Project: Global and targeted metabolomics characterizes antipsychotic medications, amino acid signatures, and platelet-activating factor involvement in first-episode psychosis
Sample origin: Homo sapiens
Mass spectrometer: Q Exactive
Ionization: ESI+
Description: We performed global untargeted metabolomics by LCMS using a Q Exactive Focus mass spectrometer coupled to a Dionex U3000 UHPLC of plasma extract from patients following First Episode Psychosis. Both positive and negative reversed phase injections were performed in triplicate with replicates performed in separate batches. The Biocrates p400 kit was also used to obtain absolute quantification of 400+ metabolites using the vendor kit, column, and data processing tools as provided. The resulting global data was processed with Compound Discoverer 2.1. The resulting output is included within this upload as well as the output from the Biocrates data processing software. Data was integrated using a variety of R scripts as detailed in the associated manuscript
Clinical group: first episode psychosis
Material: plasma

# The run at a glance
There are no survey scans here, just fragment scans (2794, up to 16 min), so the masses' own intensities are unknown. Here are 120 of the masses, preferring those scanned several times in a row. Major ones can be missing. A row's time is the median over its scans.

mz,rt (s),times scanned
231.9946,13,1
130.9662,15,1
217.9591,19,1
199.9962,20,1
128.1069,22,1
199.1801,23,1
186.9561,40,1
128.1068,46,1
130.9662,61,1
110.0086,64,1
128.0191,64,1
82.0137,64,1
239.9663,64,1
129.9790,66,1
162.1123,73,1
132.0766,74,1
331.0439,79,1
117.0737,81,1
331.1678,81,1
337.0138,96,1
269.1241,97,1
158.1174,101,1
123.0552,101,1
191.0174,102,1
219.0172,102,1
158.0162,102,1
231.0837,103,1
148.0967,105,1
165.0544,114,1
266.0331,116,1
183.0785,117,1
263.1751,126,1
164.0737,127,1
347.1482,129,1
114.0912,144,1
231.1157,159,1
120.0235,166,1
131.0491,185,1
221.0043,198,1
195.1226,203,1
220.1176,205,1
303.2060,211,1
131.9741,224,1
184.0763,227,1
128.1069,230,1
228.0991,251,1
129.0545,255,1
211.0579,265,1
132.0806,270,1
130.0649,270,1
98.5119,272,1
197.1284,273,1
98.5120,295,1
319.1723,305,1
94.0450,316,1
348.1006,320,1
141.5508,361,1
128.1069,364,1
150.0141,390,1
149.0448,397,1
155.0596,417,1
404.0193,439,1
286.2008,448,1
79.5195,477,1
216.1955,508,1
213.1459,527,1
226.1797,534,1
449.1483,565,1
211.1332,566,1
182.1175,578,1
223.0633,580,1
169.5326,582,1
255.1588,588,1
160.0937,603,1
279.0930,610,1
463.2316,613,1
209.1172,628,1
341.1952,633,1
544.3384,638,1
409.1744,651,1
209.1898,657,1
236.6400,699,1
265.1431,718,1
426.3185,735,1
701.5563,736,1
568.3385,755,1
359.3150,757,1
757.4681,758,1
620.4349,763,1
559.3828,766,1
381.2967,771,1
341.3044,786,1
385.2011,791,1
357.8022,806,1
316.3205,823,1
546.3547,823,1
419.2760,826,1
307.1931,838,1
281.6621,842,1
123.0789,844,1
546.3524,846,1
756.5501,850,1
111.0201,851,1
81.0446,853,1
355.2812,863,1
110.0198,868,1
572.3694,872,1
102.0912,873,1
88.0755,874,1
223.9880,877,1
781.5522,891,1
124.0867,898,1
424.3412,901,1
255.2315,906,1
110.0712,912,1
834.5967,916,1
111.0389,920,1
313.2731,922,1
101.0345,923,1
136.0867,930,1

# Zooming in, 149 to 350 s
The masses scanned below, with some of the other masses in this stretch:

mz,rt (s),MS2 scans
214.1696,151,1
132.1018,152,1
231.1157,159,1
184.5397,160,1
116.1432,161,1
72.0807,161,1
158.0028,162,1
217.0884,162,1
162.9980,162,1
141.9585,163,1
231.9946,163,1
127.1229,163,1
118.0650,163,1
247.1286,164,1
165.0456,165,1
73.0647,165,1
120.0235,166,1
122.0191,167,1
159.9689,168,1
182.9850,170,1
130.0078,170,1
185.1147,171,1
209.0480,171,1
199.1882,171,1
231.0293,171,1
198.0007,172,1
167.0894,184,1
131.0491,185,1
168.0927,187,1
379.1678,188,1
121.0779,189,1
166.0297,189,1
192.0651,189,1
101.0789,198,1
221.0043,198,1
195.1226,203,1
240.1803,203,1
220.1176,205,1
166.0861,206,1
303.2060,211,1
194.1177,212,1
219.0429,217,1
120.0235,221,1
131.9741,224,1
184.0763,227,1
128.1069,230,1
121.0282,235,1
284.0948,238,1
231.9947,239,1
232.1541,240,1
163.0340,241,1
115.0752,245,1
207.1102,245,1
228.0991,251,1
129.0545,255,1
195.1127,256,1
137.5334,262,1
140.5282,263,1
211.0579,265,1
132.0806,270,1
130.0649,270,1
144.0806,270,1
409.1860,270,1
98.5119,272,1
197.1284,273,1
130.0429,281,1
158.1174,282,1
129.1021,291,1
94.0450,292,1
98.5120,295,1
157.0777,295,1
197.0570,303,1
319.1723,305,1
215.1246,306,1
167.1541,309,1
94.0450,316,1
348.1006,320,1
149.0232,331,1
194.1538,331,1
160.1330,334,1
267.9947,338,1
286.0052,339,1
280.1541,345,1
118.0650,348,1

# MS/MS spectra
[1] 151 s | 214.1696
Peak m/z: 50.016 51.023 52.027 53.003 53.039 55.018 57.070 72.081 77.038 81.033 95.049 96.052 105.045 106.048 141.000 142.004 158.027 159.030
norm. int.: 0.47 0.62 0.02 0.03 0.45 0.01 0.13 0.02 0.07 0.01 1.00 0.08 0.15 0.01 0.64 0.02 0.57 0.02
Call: Unknown.

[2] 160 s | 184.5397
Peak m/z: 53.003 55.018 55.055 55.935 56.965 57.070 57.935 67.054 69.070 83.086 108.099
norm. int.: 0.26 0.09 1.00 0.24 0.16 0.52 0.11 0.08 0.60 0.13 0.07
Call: Unknown.

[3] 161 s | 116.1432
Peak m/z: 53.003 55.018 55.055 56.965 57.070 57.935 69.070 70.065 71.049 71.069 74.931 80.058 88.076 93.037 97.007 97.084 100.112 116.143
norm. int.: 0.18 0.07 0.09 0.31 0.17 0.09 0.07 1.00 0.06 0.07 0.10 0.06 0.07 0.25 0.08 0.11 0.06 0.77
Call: Precursor loses C3H9N to 57.070. Fragments with one fitting formula: 100.112 C6H14N+, 57.070 C4H9+.

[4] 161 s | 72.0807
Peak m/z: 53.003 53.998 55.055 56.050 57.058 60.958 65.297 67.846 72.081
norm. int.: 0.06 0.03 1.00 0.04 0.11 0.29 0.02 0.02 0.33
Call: Ion formula C4H10N+; adduct and structure open. Possibly formed in the source.
Fragment ions: 55.055 C4H7+ (loss of NH3) | 72.081 C4H10N+ (precursor)

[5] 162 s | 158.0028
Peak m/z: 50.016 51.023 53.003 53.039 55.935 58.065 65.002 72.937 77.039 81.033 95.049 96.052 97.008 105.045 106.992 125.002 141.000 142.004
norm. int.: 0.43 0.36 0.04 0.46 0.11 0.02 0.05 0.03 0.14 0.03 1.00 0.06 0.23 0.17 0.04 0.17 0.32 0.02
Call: Unknown.

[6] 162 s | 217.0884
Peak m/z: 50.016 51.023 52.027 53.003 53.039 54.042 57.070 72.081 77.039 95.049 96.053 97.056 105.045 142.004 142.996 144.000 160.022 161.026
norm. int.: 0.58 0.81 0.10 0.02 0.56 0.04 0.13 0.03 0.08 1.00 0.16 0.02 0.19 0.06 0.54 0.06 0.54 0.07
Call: Fragments with one fitting formula: 95.049 C6H7O+, 57.070 C4H9+, 53.039 C4H5+, 51.023 C4H3+. Candidate ion formulas, none certain: C10H17O3S+, score 0.13.

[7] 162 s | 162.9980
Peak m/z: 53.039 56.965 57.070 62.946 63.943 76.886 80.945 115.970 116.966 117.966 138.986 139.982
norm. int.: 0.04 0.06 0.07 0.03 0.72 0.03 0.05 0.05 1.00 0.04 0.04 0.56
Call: Reads as inorganic or metal-containing ion.

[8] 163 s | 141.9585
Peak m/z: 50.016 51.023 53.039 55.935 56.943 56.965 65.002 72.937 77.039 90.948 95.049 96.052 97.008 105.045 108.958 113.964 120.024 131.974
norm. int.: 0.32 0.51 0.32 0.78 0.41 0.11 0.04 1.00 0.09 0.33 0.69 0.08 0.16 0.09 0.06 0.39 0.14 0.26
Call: Probably not a sample metabolite as such: iron adduct ion, FeC3H4NO2+.

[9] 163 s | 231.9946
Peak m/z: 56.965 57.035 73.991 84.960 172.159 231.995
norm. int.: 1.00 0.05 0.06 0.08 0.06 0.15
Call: Reads as inorganic or metal-containing ion.

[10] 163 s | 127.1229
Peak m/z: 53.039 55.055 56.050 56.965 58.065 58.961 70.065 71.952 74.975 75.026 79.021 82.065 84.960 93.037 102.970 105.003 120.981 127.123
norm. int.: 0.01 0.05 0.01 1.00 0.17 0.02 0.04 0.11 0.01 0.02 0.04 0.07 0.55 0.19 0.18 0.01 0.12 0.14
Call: Tentative composition C7H15N2+. This spectrum alone may not be enough to confirm it. Much of the strong signal is not assigned to this ion.

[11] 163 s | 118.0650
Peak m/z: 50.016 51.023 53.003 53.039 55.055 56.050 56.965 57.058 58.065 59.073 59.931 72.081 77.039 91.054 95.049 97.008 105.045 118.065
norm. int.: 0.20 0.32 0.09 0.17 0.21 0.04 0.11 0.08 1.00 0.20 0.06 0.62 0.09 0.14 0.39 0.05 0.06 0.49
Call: Ion formula C8H8N+; adduct and structure open.

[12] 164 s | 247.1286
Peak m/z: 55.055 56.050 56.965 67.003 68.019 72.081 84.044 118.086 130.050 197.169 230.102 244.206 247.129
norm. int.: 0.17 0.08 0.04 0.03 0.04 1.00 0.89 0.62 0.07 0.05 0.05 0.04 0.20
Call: Likely gamma-glutamylvaline, CC(C)C(NC(=O)CCC(N)C(=O)O)C(=O)O (C10H18N2O5, [M+H]+).
Possible structures for C10H18N2O5 [M+H]+ (probability): gamma-glutamylvaline, CC(C)C(NC(=O)CCC(N)C(=O)O)C(=O)O, p=70% | 2-amino-5-[[(1S)-1-carboxybutyl]amino]-5-oxopentanoic acid, CCCC(NC(=O)CCC(N)C(=O)O)C(=O)O, p=4% | none of these, p=26%
Fragment ions: 55.055 C4H7+ | 56.050 C3H6N+ | 72.081 C4H10N+ valine immonium | 84.044 C4H6NO+ | 118.086 C5H12NO2+ (piece *NC(C(=O)O)C(C)C) | 130.050 C5H8NO3+ (piece *C(=O)CCC(N)C(=O)O) | 230.102 C10H16NO5+ (loss of NH3) | 247.129 C10H19N2O5+ (precursor)

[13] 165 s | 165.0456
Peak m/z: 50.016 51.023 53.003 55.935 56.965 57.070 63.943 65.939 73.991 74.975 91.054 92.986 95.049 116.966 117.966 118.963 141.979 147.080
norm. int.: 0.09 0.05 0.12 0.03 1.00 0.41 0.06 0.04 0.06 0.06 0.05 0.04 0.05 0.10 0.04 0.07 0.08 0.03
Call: Fragments with one fitting formula: 91.054 C7H7+, 51.023 C4H3+.

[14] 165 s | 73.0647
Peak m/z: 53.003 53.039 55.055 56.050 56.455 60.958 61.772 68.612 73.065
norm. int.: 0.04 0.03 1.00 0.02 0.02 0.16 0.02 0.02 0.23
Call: Ion C4H9O+, likely [M+H]+ of C4H8O; structure open.
Possible structures for C4H8O [M+H]+ (probability): Tetrahydrofuran, C1CCOC1, p=34% | Butanone, CCC(C)=O, p=8% | 2-methylpropanal, CC(C)C=O, p=6% | Cyclobutanol, OC1CCC1, p=3% | none of these, p=49%
Fragment ions: 55.055 C4H7+ (loss of H2O) | 73.065 C4H9O+ (precursor)

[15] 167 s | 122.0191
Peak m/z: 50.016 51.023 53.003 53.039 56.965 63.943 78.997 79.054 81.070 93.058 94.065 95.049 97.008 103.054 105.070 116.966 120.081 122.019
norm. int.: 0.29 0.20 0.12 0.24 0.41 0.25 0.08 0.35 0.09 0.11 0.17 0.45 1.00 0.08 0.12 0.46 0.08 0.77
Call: Fragments with one fitting formula: 51.023 C4H3+.

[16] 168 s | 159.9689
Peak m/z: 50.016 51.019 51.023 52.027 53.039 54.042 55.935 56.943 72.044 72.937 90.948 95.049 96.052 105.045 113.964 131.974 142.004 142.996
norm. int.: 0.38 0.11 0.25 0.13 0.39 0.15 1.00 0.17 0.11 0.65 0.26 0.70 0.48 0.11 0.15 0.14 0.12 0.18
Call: Probably not a sample metabolite as such: iron adduct ion, FeC3H6NO3+.

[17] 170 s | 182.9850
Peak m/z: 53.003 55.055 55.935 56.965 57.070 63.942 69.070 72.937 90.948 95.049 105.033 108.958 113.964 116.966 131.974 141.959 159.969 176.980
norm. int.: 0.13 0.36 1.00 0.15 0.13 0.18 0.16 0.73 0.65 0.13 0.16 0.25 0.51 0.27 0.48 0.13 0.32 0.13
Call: Reads as inorganic or metal-containing ion.

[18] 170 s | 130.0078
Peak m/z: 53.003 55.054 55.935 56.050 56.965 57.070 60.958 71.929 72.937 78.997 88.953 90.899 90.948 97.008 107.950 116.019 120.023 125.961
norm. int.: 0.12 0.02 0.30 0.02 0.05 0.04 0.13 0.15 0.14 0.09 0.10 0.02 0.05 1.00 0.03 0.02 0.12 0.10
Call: Reads as inorganic or metal-containing ion.

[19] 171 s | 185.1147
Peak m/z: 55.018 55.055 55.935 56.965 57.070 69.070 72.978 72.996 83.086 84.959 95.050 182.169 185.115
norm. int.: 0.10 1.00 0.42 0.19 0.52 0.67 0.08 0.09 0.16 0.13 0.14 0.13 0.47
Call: Fragments with one fitting formula: 57.070 C4H9+. Candidate ion formulas, none certain: C8H18NaO3+, score 0.09.

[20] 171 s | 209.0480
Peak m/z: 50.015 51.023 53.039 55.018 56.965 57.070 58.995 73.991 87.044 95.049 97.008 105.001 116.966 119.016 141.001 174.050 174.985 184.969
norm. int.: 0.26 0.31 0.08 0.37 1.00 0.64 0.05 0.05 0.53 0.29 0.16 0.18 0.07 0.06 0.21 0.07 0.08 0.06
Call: Fragments with one fitting formula: 95.049 C6H7O+, 87.044 C4H7O2+, 57.070 C4H9+, 55.018 C3H3O+, 53.039 C4H5+, 51.023 C4H3+.

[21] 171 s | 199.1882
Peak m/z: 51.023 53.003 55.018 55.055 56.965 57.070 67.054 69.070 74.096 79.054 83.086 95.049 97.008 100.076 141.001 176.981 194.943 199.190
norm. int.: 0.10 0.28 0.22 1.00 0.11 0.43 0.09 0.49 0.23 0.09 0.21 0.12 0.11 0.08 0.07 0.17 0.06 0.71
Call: Fragments with one fitting formula: 74.096 C4H12N+.

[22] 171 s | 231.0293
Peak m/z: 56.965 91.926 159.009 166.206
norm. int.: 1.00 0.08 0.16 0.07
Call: Reads as inorganic or metal-containing ion.

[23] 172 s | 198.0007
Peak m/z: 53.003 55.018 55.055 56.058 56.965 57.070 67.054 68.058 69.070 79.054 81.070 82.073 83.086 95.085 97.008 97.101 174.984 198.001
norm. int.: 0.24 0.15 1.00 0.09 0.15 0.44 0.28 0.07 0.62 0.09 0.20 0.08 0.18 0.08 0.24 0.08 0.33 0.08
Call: No annotation.

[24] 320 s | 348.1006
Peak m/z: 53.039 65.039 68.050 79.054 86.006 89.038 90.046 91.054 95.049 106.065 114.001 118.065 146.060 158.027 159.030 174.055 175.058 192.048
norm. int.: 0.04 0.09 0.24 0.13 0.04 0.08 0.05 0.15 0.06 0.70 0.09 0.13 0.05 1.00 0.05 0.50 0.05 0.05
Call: Ion C16H18N3O4S+, likely [M+H]+ of C16H17N3O4S; structure open.
Fragment ions: 53.039 C4H5+ | 65.039 C5H5+ | 68.050 C4H6N+ | 79.054 C6H7+ | 86.006 C3H4NS+ | 89.038 C7H5+ | 91.054 C7H7+ | 95.049 C6H7O+ | 106.065 C7H8N+ | 114.001 C4H4NOS+ | 118.065 C8H8N+ | 146.060 C9H8NO+ | 158.027 C6H8NO2S+ | 174.055 C10H8NO2+ | 192.048 C10H10NOS+

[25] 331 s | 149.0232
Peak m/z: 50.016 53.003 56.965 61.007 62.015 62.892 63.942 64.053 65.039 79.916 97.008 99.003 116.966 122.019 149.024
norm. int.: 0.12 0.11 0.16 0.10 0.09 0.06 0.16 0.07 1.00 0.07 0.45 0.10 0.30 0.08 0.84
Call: Ion formula C8H5O3+; adduct and structure open.
Fragment ions: 50.016 C4H2+• | 53.003 C3HO+ (loss of C5H4O2) | 65.039 C5H5+ (loss of C3O3) | 149.024 C8H5O3+ (precursor)

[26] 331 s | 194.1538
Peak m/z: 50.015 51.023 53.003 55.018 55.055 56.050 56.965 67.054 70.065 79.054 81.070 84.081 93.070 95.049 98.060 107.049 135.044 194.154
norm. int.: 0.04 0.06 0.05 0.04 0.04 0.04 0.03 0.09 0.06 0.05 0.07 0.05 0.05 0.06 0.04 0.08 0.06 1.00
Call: Tentative composition C12H20NO+.
Fragment ions: 50.015 C4H2+• | 51.023 C4H3+ | 53.003 C3HO+ | 55.018 C3H3O+ | 55.055 C4H7+ | 56.050 C3H6N+ | 67.054 C5H7+ | 70.065 C4H8N+ | 79.054 C6H7+ | 81.070 C6H9+ | 84.081 C5H10N+ | 93.070 C7H9+ | 95.049 C6H7O+ (loss of C6H13N) | 98.060 C5H8NO+ (loss of C7H12) | 107.049 C7H7O+ (loss of C5H13N) | 194.154 C12H20NO+ (precursor)

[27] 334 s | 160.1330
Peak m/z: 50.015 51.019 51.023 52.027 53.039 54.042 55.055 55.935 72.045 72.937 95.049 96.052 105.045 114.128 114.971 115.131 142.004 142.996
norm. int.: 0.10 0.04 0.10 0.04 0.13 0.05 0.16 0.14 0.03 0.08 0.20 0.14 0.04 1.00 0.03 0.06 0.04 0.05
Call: Ion formula C8H18NO2+; adduct and structure open. Likely class: Carboxylic acids and derivatives.
Fragment ions: 50.015 C4H2+• | 51.023 C4H3+ | 53.039 C4H5+ | 55.055 C4H7+ | 114.128 C7H16N+ (loss of CH2O2)

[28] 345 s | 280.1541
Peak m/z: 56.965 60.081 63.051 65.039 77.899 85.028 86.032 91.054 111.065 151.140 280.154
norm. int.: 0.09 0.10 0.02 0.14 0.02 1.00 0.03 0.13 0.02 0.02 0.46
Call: Ion formula C15H22NO4+; adduct and structure open.
Fragment ions: 60.081 C3H10N+ | 65.039 C5H5+ | 85.028 C4H5O2+ | 91.054 C7H7+ | 280.154 C15H22NO4+ (precursor)

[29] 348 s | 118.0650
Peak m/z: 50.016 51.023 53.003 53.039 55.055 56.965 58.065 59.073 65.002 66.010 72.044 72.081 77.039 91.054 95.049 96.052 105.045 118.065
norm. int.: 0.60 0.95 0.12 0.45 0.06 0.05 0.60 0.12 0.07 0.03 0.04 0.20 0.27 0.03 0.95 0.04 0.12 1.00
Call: Ion formula C8H8N+; adduct and structure open.
Fragment ions: 50.016 C4H2+• | 51.023 C4H3+ (loss of C4H5N) | 53.039 C4H5+ (loss of C4H3N) | 77.039 C6H5+ (loss of C2H3N) | 118.065 C8H8N+ (precursor)

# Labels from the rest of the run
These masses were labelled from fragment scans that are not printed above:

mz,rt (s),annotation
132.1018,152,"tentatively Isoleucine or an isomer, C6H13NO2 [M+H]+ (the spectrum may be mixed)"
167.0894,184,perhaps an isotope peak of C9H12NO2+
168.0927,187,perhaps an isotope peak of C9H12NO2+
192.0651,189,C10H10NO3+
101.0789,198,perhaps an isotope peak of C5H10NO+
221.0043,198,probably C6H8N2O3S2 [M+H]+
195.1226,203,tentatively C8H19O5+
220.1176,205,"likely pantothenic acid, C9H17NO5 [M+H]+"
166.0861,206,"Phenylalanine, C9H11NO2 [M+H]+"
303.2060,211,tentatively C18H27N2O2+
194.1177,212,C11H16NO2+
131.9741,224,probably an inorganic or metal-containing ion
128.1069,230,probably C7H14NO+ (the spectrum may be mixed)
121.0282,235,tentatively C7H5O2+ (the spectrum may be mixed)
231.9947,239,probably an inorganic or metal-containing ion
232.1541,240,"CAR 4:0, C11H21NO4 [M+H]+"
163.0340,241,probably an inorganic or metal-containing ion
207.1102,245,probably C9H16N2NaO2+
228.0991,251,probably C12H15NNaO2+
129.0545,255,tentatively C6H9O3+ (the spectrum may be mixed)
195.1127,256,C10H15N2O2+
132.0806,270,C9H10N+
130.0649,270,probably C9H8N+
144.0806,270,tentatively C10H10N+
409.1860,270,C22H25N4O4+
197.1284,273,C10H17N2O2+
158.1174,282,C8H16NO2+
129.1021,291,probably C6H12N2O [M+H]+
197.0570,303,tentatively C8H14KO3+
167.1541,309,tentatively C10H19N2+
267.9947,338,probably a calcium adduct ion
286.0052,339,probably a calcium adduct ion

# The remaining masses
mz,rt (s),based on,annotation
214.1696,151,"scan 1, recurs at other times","no label (perhaps background, or a peak's tail)"
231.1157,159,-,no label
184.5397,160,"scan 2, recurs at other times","no label (perhaps background, or a peak's tail)"
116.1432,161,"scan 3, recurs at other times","no label (perhaps background, or a peak's tail)"
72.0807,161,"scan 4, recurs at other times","C4H10N+ (perhaps background, or a peak's tail)"
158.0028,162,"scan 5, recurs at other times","no label (perhaps background, or a peak's tail)"
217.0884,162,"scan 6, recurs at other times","no label (perhaps background, or a peak's tail)"
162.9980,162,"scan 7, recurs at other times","probably an inorganic or metal-containing ion (perhaps background, or a peak's tail)"
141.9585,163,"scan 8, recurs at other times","probably an iron adduct ion (perhaps background, or a peak's tail)"
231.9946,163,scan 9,probably an inorganic or metal-containing ion
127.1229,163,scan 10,tentatively C7H15N2+ (the spectrum may be mixed)
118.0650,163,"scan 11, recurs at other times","probably C8H8N+ (perhaps background, or a peak's tail)"
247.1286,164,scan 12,"likely gamma-glutamylvaline, C10H18N2O5 [M+H]+"
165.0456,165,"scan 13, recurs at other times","no label (perhaps background, or a peak's tail)"
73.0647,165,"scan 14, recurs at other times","probably C4H8O [M+H]+ (perhaps background, or a peak's tail)"
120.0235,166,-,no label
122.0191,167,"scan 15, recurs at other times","no label (perhaps background, or a peak's tail)"
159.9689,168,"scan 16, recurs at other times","probably an iron adduct ion (perhaps background, or a peak's tail)"
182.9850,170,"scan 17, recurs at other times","probably an inorganic or metal-containing ion (perhaps background, or a peak's tail)"
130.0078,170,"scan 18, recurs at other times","probably an inorganic or metal-containing ion (perhaps background, or a peak's tail)"
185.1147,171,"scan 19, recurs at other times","no label (perhaps background, or a peak's tail)"
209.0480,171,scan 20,no label
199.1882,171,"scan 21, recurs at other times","no label (perhaps background, or a peak's tail)"
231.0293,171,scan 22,probably an inorganic or metal-containing ion
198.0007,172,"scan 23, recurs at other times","no label (perhaps background, or a peak's tail)"
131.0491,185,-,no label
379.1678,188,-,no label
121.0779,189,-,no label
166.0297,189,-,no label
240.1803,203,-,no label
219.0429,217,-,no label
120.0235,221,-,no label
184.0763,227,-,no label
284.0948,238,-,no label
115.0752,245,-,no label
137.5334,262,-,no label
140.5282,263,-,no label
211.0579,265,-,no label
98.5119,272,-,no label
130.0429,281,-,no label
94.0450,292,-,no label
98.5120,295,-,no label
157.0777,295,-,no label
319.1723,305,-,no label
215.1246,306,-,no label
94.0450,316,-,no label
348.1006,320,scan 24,probably C16H17N3O4S [M+H]+
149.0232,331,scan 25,C8H5O3+
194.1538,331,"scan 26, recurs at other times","tentatively C12H20NO+ (perhaps background, or a peak's tail)"
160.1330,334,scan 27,C8H18NO2+
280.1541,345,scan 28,C15H22NO4+
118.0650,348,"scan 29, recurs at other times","C8H8N+ (perhaps background, or a peak's tail)"